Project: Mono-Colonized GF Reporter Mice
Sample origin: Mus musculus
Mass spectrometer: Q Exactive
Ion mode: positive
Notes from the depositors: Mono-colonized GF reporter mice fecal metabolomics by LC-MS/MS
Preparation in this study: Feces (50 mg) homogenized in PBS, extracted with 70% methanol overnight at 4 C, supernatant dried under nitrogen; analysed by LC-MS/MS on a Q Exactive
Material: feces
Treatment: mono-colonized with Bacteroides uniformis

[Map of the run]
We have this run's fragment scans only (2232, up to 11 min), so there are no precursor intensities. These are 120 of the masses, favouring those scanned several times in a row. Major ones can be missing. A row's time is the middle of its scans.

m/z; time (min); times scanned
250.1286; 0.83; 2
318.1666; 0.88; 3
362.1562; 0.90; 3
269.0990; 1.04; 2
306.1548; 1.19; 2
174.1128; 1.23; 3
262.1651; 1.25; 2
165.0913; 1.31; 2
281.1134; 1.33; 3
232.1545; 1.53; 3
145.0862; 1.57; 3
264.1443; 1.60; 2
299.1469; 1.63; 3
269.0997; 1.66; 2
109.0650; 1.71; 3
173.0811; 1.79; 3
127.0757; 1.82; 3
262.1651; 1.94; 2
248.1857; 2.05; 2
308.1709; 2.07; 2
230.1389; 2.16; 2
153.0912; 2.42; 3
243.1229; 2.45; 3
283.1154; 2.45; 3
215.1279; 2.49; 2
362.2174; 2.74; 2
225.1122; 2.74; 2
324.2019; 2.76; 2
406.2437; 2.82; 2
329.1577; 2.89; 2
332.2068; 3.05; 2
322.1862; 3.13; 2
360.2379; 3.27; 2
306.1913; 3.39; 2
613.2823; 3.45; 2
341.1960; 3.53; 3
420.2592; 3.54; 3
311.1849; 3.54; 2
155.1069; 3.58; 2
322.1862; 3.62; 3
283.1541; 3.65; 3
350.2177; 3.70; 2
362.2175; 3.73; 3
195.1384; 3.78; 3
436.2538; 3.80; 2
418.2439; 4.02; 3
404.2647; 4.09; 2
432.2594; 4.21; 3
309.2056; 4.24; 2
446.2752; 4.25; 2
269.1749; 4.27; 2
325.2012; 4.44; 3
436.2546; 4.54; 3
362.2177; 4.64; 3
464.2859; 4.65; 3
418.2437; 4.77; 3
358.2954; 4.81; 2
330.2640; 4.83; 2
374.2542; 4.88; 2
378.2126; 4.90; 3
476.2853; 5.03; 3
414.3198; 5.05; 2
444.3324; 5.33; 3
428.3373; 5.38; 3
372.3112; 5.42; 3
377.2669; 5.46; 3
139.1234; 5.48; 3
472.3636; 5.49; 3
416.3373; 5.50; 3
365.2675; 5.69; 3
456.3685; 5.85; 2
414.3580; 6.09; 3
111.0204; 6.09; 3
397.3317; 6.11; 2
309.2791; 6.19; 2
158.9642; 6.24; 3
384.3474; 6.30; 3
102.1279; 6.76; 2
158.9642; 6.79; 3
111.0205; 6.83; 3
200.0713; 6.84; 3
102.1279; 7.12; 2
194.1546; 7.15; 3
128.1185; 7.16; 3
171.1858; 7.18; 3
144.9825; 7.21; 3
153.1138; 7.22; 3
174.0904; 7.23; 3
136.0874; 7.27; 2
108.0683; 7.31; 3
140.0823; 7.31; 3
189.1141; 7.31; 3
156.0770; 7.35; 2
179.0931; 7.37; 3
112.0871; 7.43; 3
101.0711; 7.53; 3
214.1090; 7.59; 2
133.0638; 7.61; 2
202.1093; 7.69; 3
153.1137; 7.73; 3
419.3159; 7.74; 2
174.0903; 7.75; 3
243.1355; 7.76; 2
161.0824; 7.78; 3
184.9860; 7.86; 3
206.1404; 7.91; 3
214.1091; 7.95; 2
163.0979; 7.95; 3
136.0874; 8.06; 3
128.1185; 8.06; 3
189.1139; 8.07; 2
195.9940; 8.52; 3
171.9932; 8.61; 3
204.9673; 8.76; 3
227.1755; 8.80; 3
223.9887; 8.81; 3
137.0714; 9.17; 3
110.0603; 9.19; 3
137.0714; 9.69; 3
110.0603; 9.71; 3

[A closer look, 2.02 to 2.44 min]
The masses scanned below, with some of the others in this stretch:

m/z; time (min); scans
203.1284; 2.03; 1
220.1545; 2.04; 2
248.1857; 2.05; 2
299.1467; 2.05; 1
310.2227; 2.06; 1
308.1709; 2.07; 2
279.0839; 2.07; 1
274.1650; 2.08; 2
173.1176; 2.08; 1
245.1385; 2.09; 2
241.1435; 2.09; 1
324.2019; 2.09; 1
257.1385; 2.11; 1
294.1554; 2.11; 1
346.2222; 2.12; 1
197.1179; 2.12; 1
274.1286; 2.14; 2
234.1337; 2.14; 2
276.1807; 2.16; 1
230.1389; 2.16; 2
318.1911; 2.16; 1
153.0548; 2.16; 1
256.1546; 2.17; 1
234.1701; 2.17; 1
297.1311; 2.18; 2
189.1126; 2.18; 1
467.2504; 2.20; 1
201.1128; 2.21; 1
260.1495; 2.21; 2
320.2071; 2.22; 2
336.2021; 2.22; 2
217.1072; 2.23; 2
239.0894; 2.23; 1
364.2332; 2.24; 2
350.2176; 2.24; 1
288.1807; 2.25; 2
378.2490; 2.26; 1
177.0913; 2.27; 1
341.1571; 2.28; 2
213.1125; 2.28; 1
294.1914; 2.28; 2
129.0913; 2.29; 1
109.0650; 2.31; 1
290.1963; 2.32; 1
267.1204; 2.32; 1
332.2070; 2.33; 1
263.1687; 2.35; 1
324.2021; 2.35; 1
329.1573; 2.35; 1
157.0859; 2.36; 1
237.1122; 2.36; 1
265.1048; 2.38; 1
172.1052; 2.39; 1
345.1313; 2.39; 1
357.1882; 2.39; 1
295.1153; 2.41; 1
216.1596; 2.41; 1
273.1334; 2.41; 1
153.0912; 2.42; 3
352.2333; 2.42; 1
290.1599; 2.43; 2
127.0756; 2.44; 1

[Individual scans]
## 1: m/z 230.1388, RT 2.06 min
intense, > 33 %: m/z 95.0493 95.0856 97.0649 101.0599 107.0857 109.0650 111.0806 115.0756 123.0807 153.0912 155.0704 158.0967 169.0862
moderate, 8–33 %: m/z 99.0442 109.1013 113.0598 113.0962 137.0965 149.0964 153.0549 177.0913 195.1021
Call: Composition C11H20NO4+; not identified further. Confidence 0.99.

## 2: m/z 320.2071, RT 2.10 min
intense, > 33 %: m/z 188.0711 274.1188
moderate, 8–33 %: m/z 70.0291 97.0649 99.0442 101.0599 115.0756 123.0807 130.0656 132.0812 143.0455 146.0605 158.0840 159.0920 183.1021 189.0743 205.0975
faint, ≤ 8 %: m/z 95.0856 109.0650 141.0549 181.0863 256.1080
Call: By mass alone: 159.0920 C10H11N2+, 115.0756 C6H11O2+, 99.0442 C5H7O2+, 97.0649 C6H9O+, 70.0291 C3H4NO+. Commonly read as 159.0920 (tryptophan immonium), though other structures fit. Formula: undetermined. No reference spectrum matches.

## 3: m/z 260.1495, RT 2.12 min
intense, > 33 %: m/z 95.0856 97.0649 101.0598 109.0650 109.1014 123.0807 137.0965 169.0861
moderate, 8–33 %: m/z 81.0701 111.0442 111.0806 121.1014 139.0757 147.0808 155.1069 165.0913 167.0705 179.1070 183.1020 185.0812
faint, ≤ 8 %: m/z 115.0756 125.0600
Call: Composition C12H22NO5+; not identified further. Confidence 1.00.

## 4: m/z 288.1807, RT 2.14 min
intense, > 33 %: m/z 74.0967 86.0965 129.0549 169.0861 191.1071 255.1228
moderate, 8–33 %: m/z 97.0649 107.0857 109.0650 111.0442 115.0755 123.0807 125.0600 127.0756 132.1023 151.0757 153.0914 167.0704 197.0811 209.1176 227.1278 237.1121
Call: Assigned ions: 191.1071 C12H15O2+, 169.0861 C9H13O3+, 129.0549 C6H9O3+, 111.0442 C6H7O2+, 86.0965 C5H12N+, 74.0967 C4H12N+. Likely formula C14H25NO5 ([M+H]+, ion C14H26NO5+). Confidence 0.84. Likely class: Carboxylic acids and derivatives.

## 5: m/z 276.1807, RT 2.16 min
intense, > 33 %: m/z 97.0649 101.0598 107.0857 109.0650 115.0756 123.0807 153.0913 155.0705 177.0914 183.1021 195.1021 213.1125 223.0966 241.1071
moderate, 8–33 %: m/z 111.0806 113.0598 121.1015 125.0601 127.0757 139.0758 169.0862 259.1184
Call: Assigned product ions: 213.1125 C11H17O4+, 195.1021 C11H15O3+, 183.1021 C10H15O3+, 115.0756 C6H11O2+, 109.0650 C7H9O+, 97.0649 C6H9O+. Likely formula C13H22O5 ([M+NH4]+, ion C13H26NO5+). Confidence 0.81.

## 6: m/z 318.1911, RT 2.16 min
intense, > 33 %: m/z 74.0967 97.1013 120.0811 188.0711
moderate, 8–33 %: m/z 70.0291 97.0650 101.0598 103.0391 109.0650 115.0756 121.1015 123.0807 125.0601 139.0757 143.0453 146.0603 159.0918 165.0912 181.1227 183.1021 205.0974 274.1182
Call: Best ion formula, uncertain: C15H28NO6+. This scan alone may not settle the call. Confidence 0.74.

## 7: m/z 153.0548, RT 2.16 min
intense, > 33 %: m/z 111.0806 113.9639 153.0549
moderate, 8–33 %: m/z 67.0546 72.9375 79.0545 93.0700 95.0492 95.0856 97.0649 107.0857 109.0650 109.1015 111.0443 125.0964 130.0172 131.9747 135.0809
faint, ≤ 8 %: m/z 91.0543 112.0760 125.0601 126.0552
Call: Losses from the precursor: C2H2O to 111.0443, CO2 to 109.0650, C2H2O3 to 79.0545, C3H2O3 to 67.0546. Fragment formulas: 109.0650 C7H9O+, 97.0649 C6H9O+, 95.0492 C6H7O+, 67.0546 C5H7+. Best ion formula, uncertain: C8H9O3+.

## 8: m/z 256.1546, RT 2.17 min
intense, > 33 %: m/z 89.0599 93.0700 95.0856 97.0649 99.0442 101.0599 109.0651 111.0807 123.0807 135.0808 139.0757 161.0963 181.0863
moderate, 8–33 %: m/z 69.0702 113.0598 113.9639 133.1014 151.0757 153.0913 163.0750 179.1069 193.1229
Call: Composition C13H22NO4+; not identified further. Confidence 0.92.

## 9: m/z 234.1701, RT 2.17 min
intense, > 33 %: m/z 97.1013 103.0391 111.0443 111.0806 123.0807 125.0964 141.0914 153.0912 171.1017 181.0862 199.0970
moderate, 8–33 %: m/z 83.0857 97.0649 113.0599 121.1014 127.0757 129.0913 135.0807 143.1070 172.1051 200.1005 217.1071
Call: Fragments: 171.1017 C9H15O3+, 97.1013 C7H13+. Likely formula C11H20O4 ([M+NH4]+, ion C11H24NO4+). Confidence 0.94.

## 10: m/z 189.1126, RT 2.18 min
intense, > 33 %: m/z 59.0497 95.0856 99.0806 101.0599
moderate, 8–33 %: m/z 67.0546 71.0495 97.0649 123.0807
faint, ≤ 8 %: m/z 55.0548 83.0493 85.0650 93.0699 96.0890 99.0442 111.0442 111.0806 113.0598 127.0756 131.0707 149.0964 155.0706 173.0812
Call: Composition C9H17O4+; not identified further. Confidence 0.99.

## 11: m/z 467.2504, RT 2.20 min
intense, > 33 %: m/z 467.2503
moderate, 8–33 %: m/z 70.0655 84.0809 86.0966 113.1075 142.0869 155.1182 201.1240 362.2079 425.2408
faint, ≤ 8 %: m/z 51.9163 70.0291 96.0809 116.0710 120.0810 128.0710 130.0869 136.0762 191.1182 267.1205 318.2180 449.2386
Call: Losses from the precursor: C2H2O to 425.2408. Likely formula C22H34N4O7 ([M+H]+, ion C22H35N4O7+). Confidence 0.75.

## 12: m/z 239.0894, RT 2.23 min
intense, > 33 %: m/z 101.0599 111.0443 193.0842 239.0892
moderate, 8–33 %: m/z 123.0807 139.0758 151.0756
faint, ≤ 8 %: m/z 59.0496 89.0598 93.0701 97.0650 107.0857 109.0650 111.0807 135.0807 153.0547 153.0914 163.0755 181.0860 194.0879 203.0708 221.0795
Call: Losses from the precursor: H2O to 221.0795, CH2O2 to 193.0842. Best ion formula, uncertain: C10H16NaO5+. This scan alone may not settle the call. Confidence 0.73.

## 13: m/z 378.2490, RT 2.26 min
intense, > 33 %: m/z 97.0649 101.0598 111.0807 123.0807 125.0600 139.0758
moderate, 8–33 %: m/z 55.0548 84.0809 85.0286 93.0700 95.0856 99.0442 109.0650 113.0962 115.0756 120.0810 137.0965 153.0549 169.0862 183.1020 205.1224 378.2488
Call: Fragments: 125.0600 C7H9O2+, 97.0649 C6H9O+. Likely formula C18H32O7 ([M+NH4]+, ion C18H36NO7+). Confidence 0.87.
Chance of each structure for C18H32O7 [M+NH4]+: CC1(C)OCC(C2OC(C)(C)OC2CC2OOC(C)(C)C(C)(C)O2)O1: 5%; CC1(C)OCC(C2OC(C)(C)OC2C2OC(C)(C)OC2CCCO)O1: 5%; something else: 90%

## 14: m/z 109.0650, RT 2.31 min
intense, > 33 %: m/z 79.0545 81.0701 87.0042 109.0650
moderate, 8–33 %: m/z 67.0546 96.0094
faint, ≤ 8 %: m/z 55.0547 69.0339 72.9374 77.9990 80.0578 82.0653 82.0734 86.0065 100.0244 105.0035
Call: Losses from the precursor: CO to 81.0701, CH2O to 79.0545, C2H2O to 67.0546. Composition C7H9O+; not identified further. This scan alone may not settle the call. Confidence 0.98.
Chance of each structure for C7H8O [M+H]+: Benzyl alcohol, OCc1ccccc1: 6%; 2-propenylfuran, CC=Cc1ccco1: 4%; something else: 90%

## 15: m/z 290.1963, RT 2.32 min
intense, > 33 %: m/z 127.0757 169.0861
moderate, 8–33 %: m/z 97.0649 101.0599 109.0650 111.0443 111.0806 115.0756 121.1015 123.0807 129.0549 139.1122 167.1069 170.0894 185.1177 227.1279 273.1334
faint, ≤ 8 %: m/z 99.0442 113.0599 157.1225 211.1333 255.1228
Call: Best ion formula, uncertain: C14H28NO5+. Confidence 0.55.

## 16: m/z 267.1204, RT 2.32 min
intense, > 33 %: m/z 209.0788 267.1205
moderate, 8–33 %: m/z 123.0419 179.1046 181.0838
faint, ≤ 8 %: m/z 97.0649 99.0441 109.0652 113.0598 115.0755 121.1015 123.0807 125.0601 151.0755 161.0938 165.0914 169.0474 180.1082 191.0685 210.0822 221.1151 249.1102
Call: Assigned product ions: 209.0788 C9H14NaO4+, 181.0838 C8H14NaO3+, 179.1046 C9H16NaO2+, 123.0419 C5H8NaO2+. Likely formula C12H20O5 ([M+Na]+, ion C12H20NaO5+). Confidence 0.74.

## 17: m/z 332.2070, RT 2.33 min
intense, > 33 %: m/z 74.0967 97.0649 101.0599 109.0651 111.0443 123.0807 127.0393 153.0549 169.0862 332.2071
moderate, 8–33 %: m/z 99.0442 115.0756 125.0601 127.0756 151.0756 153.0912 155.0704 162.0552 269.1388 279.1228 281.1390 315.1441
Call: Best ion formula, uncertain: C16H30NO6+. This scan alone may not settle the call. Confidence 0.79.

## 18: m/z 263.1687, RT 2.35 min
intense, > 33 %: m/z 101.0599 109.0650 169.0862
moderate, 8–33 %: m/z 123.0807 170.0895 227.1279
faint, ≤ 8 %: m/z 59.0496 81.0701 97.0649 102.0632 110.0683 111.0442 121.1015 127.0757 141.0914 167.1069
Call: By mass alone: 101.0599 C5H9O2+. Formula: undetermined. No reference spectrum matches.

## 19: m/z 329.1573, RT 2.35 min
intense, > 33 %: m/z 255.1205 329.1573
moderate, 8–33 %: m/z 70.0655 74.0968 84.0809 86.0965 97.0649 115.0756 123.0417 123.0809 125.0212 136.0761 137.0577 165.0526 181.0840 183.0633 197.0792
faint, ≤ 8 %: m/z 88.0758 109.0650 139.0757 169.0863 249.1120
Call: By mass alone: 136.0761 C8H10NO+, 97.0649 C6H9O+, 86.0965 C5H12N+, 74.0968 C4H12N+, 70.0655 C4H8N+. Commonly read as 136.0761 (tyrosine immonium), 86.0965 (leucine or isoleucine immonium), 70.0655 (proline immonium), though other structures fit. Formula: undetermined. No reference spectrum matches.

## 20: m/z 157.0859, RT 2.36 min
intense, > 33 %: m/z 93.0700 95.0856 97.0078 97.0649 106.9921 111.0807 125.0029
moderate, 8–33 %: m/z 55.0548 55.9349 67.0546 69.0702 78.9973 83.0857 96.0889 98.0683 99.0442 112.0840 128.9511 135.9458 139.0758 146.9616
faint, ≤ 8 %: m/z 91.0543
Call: Losses from the precursor: H2O to 139.0758, CH2O2 to 111.0807, C2H4O2 to 97.0649, CH2O2 + H2O to 93.0700. Likely formula C8H12O3 ([M+H]+, ion C8H13O3+). Confidence 0.74.

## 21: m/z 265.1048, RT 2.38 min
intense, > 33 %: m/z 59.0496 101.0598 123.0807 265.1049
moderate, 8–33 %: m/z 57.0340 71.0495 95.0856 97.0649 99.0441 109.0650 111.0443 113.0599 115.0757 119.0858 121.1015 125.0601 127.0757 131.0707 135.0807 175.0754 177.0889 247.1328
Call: Best ion formula, uncertain: C12H18NaO5+. This scan alone may not settle the call. Confidence 0.78.
Chance of each structure for C12H18O5 [M+Na]+: CC(=O)OCC1(COC(C)=O)CCC2OC2C1: 5%; (5-acetyloxy-9-oxabicyclo[6.1.0]nonan-4-yl) acetate, CC(=O)OC1CCC2OC2CCC1OC(C)=O: 5%; CC(=O)OC1CCC(OC(C)=O)C2CCC1O2: 3%; something else: 87%

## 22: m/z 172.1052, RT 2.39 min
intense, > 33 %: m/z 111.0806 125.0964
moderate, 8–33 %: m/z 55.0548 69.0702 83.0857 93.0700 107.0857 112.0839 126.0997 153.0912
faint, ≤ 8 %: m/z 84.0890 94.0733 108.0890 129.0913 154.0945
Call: Likely formula C9H14O3 ([M+H]+, ion C9H15O3+). The selected precursor is its M+1 isotope peak. Confidence 0.89.

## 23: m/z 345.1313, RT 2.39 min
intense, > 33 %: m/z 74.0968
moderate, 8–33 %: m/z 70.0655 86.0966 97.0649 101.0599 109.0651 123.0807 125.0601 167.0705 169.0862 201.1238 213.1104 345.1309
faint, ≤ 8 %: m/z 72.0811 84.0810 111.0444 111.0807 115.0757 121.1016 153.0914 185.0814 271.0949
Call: By mass alone: 125.0601 C7H9O2+, 109.0651 C7H9O+, 97.0649 C6H9O+, 86.0966 C5H12N+, 74.0968 C4H12N+. Commonly read as 86.0966 (leucine or isoleucine immonium), though other structures fit. Formula: undetermined. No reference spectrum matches.

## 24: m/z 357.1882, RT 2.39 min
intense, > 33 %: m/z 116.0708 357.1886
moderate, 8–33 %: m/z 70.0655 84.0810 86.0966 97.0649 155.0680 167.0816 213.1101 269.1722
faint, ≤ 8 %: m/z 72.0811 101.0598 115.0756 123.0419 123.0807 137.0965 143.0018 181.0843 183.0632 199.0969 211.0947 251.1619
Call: Formula candidates: C14H25N6O5+, score 0.87. If right, neutral C14H24N6O5, [M+H]+. Under C14H25N6O5+: assigned product ions: 213.1101 C7H13N6O2+, 167.0816 C8H11N2O2+, 116.0708 C5H10NO2+, 70.0655 C4H8N+. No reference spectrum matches.

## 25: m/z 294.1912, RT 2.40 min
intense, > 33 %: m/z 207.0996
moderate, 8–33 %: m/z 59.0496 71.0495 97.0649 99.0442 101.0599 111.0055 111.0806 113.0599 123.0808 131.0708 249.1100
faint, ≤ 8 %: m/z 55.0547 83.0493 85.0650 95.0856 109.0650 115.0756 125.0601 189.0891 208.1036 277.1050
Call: Likely formula C13H24O6 ([M+NH4]+, ion C13H28NO6+). Some main peaks are unassigned, so the spectrum may be mixed.

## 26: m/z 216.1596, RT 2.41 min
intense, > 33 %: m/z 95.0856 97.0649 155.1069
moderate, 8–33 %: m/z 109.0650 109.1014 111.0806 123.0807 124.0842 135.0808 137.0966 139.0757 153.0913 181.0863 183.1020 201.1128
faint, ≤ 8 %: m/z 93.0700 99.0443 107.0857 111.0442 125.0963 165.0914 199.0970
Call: Likely formula C11H18O3 ([M+NH4]+, ion C11H22NO3+). Confidence 0.86.

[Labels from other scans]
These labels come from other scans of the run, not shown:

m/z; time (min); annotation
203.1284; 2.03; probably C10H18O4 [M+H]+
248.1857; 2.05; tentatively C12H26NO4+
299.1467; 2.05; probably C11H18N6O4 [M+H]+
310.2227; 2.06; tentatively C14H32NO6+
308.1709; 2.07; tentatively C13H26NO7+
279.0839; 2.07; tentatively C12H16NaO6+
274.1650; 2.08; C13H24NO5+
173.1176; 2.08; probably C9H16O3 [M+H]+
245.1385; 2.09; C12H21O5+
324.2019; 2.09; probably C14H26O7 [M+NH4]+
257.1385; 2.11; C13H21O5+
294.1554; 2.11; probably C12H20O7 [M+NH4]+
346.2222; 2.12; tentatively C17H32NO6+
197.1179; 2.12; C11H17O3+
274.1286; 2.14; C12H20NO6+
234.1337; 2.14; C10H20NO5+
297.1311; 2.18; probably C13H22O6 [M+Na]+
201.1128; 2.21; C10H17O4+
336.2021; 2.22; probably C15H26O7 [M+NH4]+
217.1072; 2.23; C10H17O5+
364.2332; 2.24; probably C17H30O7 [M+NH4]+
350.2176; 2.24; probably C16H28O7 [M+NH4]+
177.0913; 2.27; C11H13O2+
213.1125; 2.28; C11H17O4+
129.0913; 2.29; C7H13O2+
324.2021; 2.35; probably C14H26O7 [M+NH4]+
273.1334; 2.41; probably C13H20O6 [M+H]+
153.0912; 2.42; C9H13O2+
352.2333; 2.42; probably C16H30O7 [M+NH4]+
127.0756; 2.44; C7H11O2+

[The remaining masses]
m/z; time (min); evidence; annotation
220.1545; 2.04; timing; probably [M+NH4]+ of the molecule that gives 203.1284 (C10H18O4)
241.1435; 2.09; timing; probably [M+H-H2O]+ of the molecule that gives 276.1807 (C13H22O5)
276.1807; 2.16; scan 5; probably C13H22O5 [M+NH4]+
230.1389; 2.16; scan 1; C11H20NO4+
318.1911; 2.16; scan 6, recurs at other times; tentatively C15H28NO6+ (perhaps background, or a peak's tail)
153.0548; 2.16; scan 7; tentatively C8H9O3+
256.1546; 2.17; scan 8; C13H22NO4+
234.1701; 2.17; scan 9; probably C11H20O4 [M+NH4]+
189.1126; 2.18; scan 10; C9H17O4+
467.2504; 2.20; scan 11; probably C22H34N4O7 [M+H]+
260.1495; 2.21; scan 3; C12H22NO5+
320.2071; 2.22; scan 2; unknown
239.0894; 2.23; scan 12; tentatively C10H16NaO5+
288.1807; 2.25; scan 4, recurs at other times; probably C14H25NO5 [M+H]+ (perhaps background, or a peak's tail)
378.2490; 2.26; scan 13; probably C18H32O7 [M+NH4]+
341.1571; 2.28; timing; probably [M+Na]+ of the molecule that gives 336.2021 (C15H26O7)
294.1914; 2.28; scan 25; probably C13H24O6 [M+NH4]+ (the spectrum may be mixed)
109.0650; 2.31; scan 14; probably C7H9O+
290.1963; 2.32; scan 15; tentatively C14H28NO5+
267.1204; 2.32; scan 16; probably C12H20O5 [M+Na]+
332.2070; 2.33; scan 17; tentatively C16H30NO6+
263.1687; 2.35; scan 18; unknown
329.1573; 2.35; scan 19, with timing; probably [M+Na]+ of the molecule that gives 324.2021 (C14H26O7)
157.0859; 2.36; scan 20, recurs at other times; probably C8H12O3 [M+H]+ (perhaps background, or a peak's tail)
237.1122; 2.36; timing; probably [M+H-2H2O]+ of the molecule that gives 273.1334 (C13H20O6)
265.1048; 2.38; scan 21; tentatively C12H18NaO5+
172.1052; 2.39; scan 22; perhaps an isotope peak of C9H15O3+
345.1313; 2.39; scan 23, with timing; probably [M+K]+ of the molecule that gives 324.2021 (C14H26O7)
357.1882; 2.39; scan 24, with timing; probably [M+Na]+ of the molecule that gives 352.2333 (C16H30O7)
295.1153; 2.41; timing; probably [M+Na]+ of the molecule that gives 273.1334 (C13H20O6)
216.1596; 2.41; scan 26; probably C11H18O3 [M+NH4]+
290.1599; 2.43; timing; probably [M+NH4]+ of the molecule that gives 273.1334 (C13H20O6)

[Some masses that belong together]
- At 2.03 min, 2 masses probably come from one molecule, C10H18O4: 203.1284 [M+H]+ and 220.1545 [M+NH4]+.
- At 2.16 min, 2 masses probably come from one molecule, C13H22O5: 276.1807 [M+NH4]+ and 241.1435 [M+H-H2O]+.
- At 2.22 min, 2 masses probably come from one molecule, C15H26O7: 336.2021 [M+NH4]+ and 341.1571 [M+Na]+.
- At 2.35 min, 3 masses probably come from one molecule, C14H26O7: 324.2021 [M+NH4]+, 329.1573 [M+Na]+ and 345.1313 [M+K]+.
- At 2.41 min, 4 masses probably come from one molecule, C13H20O6: 273.1334 [M+H]+, 295.1153 [M+Na]+, 290.1599 [M+NH4]+ and 237.1122 [M+H-2H2O]+.
- At 2.42 min, 2 masses probably come from one molecule, C16H30O7: 352.2333 [M+NH4]+ and 357.1882 [M+Na]+.